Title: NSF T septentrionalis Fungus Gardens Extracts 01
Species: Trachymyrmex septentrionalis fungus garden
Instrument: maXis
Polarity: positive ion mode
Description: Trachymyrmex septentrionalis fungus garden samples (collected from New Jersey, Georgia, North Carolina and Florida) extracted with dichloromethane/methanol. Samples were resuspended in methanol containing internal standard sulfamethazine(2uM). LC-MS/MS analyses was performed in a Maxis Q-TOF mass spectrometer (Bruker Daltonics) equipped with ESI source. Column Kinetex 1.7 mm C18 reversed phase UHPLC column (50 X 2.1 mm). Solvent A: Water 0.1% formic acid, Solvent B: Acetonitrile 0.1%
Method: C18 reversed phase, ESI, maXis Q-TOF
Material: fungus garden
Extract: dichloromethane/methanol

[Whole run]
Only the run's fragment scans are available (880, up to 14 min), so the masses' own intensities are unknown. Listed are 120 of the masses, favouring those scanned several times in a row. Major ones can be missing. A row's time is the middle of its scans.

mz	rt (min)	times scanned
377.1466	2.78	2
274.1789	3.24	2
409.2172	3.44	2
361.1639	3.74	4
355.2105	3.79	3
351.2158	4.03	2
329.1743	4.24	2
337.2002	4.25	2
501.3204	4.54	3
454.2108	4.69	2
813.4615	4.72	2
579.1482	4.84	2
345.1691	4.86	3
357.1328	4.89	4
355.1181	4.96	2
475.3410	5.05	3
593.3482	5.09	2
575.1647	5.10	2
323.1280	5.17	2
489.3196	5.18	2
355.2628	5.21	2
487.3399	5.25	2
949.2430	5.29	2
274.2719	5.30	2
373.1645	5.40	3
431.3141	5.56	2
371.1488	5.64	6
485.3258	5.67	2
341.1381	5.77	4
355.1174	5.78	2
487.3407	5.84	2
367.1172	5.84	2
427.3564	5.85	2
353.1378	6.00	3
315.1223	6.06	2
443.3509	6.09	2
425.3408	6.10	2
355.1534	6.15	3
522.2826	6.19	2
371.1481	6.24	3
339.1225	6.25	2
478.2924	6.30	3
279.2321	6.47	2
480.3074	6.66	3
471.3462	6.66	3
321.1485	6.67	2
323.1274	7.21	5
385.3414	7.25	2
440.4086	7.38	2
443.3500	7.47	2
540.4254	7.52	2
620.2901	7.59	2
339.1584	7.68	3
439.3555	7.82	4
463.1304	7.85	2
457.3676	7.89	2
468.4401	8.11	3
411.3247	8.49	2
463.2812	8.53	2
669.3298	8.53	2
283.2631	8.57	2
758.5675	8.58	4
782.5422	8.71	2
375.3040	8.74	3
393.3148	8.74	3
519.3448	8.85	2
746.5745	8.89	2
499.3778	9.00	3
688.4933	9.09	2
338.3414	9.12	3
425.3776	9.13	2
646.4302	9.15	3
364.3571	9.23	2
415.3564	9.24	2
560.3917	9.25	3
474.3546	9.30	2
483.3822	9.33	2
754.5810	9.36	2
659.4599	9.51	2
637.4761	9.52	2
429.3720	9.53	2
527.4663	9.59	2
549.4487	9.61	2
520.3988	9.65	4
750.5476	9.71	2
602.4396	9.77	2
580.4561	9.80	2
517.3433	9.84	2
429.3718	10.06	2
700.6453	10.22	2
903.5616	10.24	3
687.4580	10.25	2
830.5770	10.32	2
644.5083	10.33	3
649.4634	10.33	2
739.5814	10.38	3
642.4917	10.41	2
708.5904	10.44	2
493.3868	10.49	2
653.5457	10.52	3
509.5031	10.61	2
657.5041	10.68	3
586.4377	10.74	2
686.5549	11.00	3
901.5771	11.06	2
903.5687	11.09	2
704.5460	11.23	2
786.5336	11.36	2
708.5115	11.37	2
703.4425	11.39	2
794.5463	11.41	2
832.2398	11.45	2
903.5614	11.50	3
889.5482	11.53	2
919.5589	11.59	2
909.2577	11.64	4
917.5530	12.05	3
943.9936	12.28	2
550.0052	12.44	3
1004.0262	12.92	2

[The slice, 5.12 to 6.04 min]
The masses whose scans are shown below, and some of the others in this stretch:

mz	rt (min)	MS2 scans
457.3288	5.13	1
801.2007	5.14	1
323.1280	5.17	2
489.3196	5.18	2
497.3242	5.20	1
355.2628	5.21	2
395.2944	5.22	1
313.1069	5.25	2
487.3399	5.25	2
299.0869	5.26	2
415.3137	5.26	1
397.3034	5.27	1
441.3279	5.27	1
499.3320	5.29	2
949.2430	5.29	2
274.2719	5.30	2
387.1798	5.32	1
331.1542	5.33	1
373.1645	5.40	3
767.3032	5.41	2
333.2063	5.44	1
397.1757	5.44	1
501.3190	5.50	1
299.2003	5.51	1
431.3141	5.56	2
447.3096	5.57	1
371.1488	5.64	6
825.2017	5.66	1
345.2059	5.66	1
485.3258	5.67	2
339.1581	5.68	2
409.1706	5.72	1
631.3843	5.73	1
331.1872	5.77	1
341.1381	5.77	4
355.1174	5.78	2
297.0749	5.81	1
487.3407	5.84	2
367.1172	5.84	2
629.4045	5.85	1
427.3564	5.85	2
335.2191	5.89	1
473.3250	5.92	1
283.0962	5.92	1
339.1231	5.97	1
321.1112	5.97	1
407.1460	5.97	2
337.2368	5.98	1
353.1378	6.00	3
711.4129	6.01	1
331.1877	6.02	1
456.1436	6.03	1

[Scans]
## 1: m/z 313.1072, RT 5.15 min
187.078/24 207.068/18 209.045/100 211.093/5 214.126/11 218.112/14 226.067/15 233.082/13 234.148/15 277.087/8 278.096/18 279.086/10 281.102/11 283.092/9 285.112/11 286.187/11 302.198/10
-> Ion formula probably C18H17O5+.

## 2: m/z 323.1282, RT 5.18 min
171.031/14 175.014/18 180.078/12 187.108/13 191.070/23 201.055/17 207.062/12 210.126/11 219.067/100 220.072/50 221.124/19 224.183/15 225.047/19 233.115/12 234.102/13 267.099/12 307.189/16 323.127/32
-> Ion formula probably C20H19O4+.

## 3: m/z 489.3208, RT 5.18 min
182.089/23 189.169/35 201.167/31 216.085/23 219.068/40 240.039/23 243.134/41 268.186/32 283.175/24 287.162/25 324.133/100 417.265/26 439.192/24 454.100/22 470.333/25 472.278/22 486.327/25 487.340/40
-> Ion formula probably C29H45O6+. A better scan would help confirm this. Much of the strong signal is not assigned to this ion.

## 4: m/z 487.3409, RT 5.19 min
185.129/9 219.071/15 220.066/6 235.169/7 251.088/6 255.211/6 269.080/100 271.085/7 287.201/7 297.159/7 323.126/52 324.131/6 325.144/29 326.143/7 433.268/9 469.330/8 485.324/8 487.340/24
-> Ion formula probably C30H47O5+. Much of the strong signal is not assigned to this ion.

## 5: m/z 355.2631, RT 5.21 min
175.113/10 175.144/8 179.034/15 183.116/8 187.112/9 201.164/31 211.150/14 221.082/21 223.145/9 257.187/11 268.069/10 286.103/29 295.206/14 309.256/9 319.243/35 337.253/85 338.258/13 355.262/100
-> Ion formula C24H35O2+; adduct and structure open.
Annotated peaks: 183.116 C14H15+ (C10H20O2 lost) | 187.112 C13H15O+ (C11H20O lost) | 201.164 C15H21+ (C9H14O2 lost) | 295.206 C21H27O+ (C3H8O lost) | 309.256 C23H33+ (CH2O2 lost) | 319.243 C24H31+ (2 H2O lost) | 337.253 C24H33O+ (H2O lost) | 355.262 precursor

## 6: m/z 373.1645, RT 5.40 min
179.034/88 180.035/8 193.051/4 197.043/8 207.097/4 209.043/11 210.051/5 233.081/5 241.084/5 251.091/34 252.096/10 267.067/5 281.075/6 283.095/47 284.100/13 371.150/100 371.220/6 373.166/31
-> Likely formula C21H24O6 ([M+H]+, ion C21H25O6+).

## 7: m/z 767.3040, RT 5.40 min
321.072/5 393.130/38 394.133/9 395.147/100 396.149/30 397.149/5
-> Appears at about the same time as scan 6, and together they fit one molecule, C21H24O6, as [M+H]+ there and [2M+Na]+ here. So this ion is probably C42H48NaO12+.
Annotated peaks: 321.072 C17H14NaO5+ | 393.130 C21H22NaO6+ | 397.149 C19H25O9+

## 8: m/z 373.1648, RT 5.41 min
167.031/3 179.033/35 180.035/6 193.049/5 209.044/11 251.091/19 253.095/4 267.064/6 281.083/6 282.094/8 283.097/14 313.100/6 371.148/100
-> Likely formula C21H24O6 ([M+H]+, ion C21H25O6+).

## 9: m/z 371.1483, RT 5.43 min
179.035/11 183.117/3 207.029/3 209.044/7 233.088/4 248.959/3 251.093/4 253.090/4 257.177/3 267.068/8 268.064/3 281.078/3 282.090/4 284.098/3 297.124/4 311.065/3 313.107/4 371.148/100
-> Ion formula probably C21H23O6+. A better scan would help confirm this.

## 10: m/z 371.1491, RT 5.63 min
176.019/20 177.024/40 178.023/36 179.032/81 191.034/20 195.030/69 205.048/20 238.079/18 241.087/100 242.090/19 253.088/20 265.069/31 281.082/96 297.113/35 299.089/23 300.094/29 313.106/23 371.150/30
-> Ion formula probably C21H23O6+. Much of the strong signal is not assigned to this ion.

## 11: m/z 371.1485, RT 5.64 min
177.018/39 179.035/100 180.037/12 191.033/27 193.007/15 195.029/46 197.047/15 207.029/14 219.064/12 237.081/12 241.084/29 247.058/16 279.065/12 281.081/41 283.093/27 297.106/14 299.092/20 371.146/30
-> Ion formula probably C21H23O6+.

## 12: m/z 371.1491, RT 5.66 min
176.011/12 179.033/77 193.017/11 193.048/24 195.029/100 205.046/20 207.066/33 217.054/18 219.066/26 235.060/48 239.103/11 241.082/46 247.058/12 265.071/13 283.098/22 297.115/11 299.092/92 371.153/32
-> Ion formula probably C21H23O6+.
Annotated peaks: 179.033 C9H7O4+ (C12H16O2 lost) | 195.029 C9H7O5+ (C12H16O lost) | 235.060 C12H11O5+ (C9H12O lost) | 265.071 C13H13O6+ (C8H10 lost) | 299.092 C17H15O5+ (C4H8O lost) | 371.153 precursor

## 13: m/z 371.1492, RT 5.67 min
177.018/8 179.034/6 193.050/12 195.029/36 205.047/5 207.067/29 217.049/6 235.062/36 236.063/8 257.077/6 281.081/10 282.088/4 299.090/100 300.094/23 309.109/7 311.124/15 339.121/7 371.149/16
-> Likely formula C21H22O6 ([M+H]+, ion C21H23O6+).
Annotated peaks: 177.018 C9H5O4+ (C12H18O2 lost) | 179.034 C9H7O4+ (C12H16O2 lost) | 193.050 C10H9O4+ (C11H14O2 lost) | 195.029 C9H7O5+ (C12H16O lost) | 217.049 C12H9O4+ (C9H14O2 lost) | 281.081 C17H13O4+ (C4H10O2 lost) | 299.090 C17H15O5+ (C4H8O lost) | 339.121 C20H19O5+ (CH4O lost) | 371.149 precursor

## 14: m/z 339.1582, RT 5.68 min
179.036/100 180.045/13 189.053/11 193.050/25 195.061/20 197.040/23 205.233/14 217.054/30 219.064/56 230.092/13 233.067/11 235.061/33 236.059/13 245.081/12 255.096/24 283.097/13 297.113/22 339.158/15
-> Ion formula probably C21H23O4+. Much of the strong signal is not assigned to this ion.

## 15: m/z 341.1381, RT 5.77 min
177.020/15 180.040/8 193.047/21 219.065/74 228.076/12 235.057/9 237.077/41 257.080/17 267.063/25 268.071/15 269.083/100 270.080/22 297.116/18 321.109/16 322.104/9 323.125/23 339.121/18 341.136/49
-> Ion formula probably C20H21O5+.

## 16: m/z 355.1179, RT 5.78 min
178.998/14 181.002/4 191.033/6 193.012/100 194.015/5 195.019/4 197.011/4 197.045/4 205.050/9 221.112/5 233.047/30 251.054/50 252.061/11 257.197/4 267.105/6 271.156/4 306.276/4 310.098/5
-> Ion formula probably C20H19O6+. A better scan would help confirm this.

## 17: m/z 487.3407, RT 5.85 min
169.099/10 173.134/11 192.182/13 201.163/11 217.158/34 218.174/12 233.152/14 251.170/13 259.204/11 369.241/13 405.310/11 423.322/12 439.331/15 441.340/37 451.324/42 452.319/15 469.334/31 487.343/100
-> Ion formula C30H47O5+; adduct and structure open.

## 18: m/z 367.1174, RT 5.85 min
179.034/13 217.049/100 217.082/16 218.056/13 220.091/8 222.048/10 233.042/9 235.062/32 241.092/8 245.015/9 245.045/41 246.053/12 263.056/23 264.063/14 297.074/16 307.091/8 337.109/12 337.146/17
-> Ion formula probably C21H19O6+.
Annotated peaks: 179.034 C9H7O4+ (C12H12O2 lost) | 217.049 C12H9O4+ (C9H10O2 lost) | 218.056 C12H10O4+• | 245.045 C13H9O5+ (C8H10O lost) | 246.053 C13H10O5+• | 264.063 C13H12O6+•

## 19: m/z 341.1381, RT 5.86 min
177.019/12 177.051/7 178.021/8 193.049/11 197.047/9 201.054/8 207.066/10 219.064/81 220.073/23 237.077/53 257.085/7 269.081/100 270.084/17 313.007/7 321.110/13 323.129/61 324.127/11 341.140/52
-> Likely formula C20H20O5 ([M+H]+, ion C20H21O5+).
Candidates for C20H20O5 [M+H]+, with the chance of each: 5,7-Dihydroxy-8-C-(4-hydroxy-3-methyl-2-butenyl)flavanone, CC(=CCc1c(O)cc(O)c2c1OC(c1ccccc1)CC2=O)CO (18%) | CC1(C)OC1Cc1c(O)cc(O)c2c1OC(c1ccccc1)CC2=O (8%) | CC1(C)Oc2cc(O)c(C(=O)C=Cc3ccccc3)c(O)c2CC1O (6%) | not listed (68%)
Annotated peaks: 177.019 C9H5O4+ (C11H16O lost) | 193.049 C10H9O4+ (C10H12O lost) | 201.054 C12H9O3+ (C8H12O2 lost) | 207.066 C11H11O4+ (C9H10O lost) | 219.064 C12H11O4+ (C8H10O lost) | 220.073 C12H12O4+• | 269.081 C16H13O4+ (C4H8O lost) | 323.129 C20H19O4+ (H2O lost) | 341.140 precursor

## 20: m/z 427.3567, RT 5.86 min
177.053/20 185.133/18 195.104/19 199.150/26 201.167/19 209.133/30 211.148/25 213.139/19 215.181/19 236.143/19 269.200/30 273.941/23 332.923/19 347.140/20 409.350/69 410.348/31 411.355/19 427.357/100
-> Ion formula probably C29H47O2+. Much of the strong signal is not assigned to this ion.

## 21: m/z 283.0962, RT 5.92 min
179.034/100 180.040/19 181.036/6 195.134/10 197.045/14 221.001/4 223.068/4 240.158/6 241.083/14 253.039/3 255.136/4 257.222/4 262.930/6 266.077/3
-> Ion formula probably C17H15O4+. Possibly formed in the source.
Annotated peaks: 179.034 C9H7O4+ (C8H8 lost)

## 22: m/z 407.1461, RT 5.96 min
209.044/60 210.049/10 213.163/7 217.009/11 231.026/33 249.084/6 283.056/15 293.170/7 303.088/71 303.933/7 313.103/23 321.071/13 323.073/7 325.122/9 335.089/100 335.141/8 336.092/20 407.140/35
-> Ion formula C22H24NaO6+; adduct and structure open.
Annotated peaks: 209.044 C10H9O5+ (C12H15NaO lost) | 213.163 C16H21+ (C6H3NaO6 lost) | 231.026 C10H8NaO5+ (C12H16O lost) | 283.056 C14H12NaO5+ (C8H12O lost) | 313.103 C16H18NaO5+ (C6H6O lost) | 335.089 C18H16NaO5+ (C4H8O lost)

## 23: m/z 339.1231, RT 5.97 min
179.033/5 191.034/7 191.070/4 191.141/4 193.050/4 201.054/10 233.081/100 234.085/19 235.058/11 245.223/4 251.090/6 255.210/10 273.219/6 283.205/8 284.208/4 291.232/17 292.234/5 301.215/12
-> Ion formula probably C20H19O5+.
Annotated peaks: 179.033 C9H7O4+ (C11H12O lost) | 191.034 C10H7O4+ (C10H12O lost) | 191.070 C11H11O3+ (C9H8O2 lost) | 193.050 C10H9O4+ (C10H10O lost) | 201.054 C12H9O3+ (C8H10O2 lost) | 233.081 C13H13O4+ (C7H6O lost)

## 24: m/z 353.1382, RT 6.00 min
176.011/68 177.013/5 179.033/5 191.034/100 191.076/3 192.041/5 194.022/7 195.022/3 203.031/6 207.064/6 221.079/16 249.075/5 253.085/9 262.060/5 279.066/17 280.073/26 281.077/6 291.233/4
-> Ion formula probably C21H21O5+.
Annotated peaks: 179.033 C9H7O4+ (C12H14O lost) | 191.034 C10H7O4+ (C11H14O lost) | 207.064 C11H11O4+ (C10H10O lost) | 249.075 C13H13O5+ (C8H8 lost) | 253.085 C16H13O3+ (C5H8O2 lost) | 279.066 C17H11O4+ (C4H10O lost) | 280.073 C17H12O4+•

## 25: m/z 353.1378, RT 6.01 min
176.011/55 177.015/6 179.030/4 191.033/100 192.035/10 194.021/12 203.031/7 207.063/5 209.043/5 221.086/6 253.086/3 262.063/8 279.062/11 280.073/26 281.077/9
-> Ion formula probably C21H21O5+.
Annotated peaks: 191.033 C10H7O4+ (C11H14O lost) | 194.021 C9H6O5+• | 280.073 C17H12O4+•

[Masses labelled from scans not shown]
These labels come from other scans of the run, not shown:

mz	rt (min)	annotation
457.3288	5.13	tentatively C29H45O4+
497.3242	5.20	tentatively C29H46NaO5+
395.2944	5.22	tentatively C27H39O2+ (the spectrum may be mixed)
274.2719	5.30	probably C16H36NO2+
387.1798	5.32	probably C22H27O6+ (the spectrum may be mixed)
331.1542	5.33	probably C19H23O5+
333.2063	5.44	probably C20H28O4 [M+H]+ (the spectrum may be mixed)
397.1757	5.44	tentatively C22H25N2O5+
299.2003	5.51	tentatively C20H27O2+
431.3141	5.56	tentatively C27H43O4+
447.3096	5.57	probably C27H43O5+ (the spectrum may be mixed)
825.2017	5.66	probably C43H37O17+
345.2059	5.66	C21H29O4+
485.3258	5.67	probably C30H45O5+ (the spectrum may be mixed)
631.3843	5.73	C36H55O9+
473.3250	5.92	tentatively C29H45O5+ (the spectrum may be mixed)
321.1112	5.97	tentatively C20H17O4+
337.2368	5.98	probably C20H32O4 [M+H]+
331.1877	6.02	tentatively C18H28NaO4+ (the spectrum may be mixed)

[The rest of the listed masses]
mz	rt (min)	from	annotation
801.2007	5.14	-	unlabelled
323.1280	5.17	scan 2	tentatively C20H19O4+
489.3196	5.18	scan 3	tentatively C29H45O6+ (the spectrum may be mixed)
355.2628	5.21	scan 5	C24H35O2+
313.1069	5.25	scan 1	tentatively C18H17O5+
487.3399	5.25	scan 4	tentatively C30H47O5+ (the spectrum may be mixed)
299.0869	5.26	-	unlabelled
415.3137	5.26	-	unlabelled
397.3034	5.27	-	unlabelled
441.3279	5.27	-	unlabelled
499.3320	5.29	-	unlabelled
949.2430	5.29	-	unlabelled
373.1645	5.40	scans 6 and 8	probably C21H24O6 [M+H]+
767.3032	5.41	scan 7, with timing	probably [2M+Na]+ of the molecule that gives 373.1645 (C21H24O6)
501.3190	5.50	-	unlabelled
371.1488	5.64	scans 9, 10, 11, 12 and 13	probably C21H22O6 [M+H]+
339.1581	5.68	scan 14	tentatively C21H23O4+ (the spectrum may be mixed)
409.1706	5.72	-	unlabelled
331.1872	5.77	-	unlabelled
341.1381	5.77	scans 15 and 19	probably C20H20O5 [M+H]+
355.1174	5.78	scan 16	tentatively C20H19O6+
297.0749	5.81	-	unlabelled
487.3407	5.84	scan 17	probably C30H47O5+
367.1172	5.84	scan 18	tentatively C21H19O6+
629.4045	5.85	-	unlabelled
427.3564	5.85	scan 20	tentatively C29H47O2+ (the spectrum may be mixed)
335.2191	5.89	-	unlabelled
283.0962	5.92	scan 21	tentatively C17H15O4+
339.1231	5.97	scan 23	tentatively C20H19O5+
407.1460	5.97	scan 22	C22H24NaO6+
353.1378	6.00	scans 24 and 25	tentatively C21H21O5+
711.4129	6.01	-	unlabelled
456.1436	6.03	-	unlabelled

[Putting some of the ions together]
- At 5.40 min, 2 masses probably come from one molecule, C21H24O6: 373.1645 [M+H]+ and 767.3032 [2M+Na]+.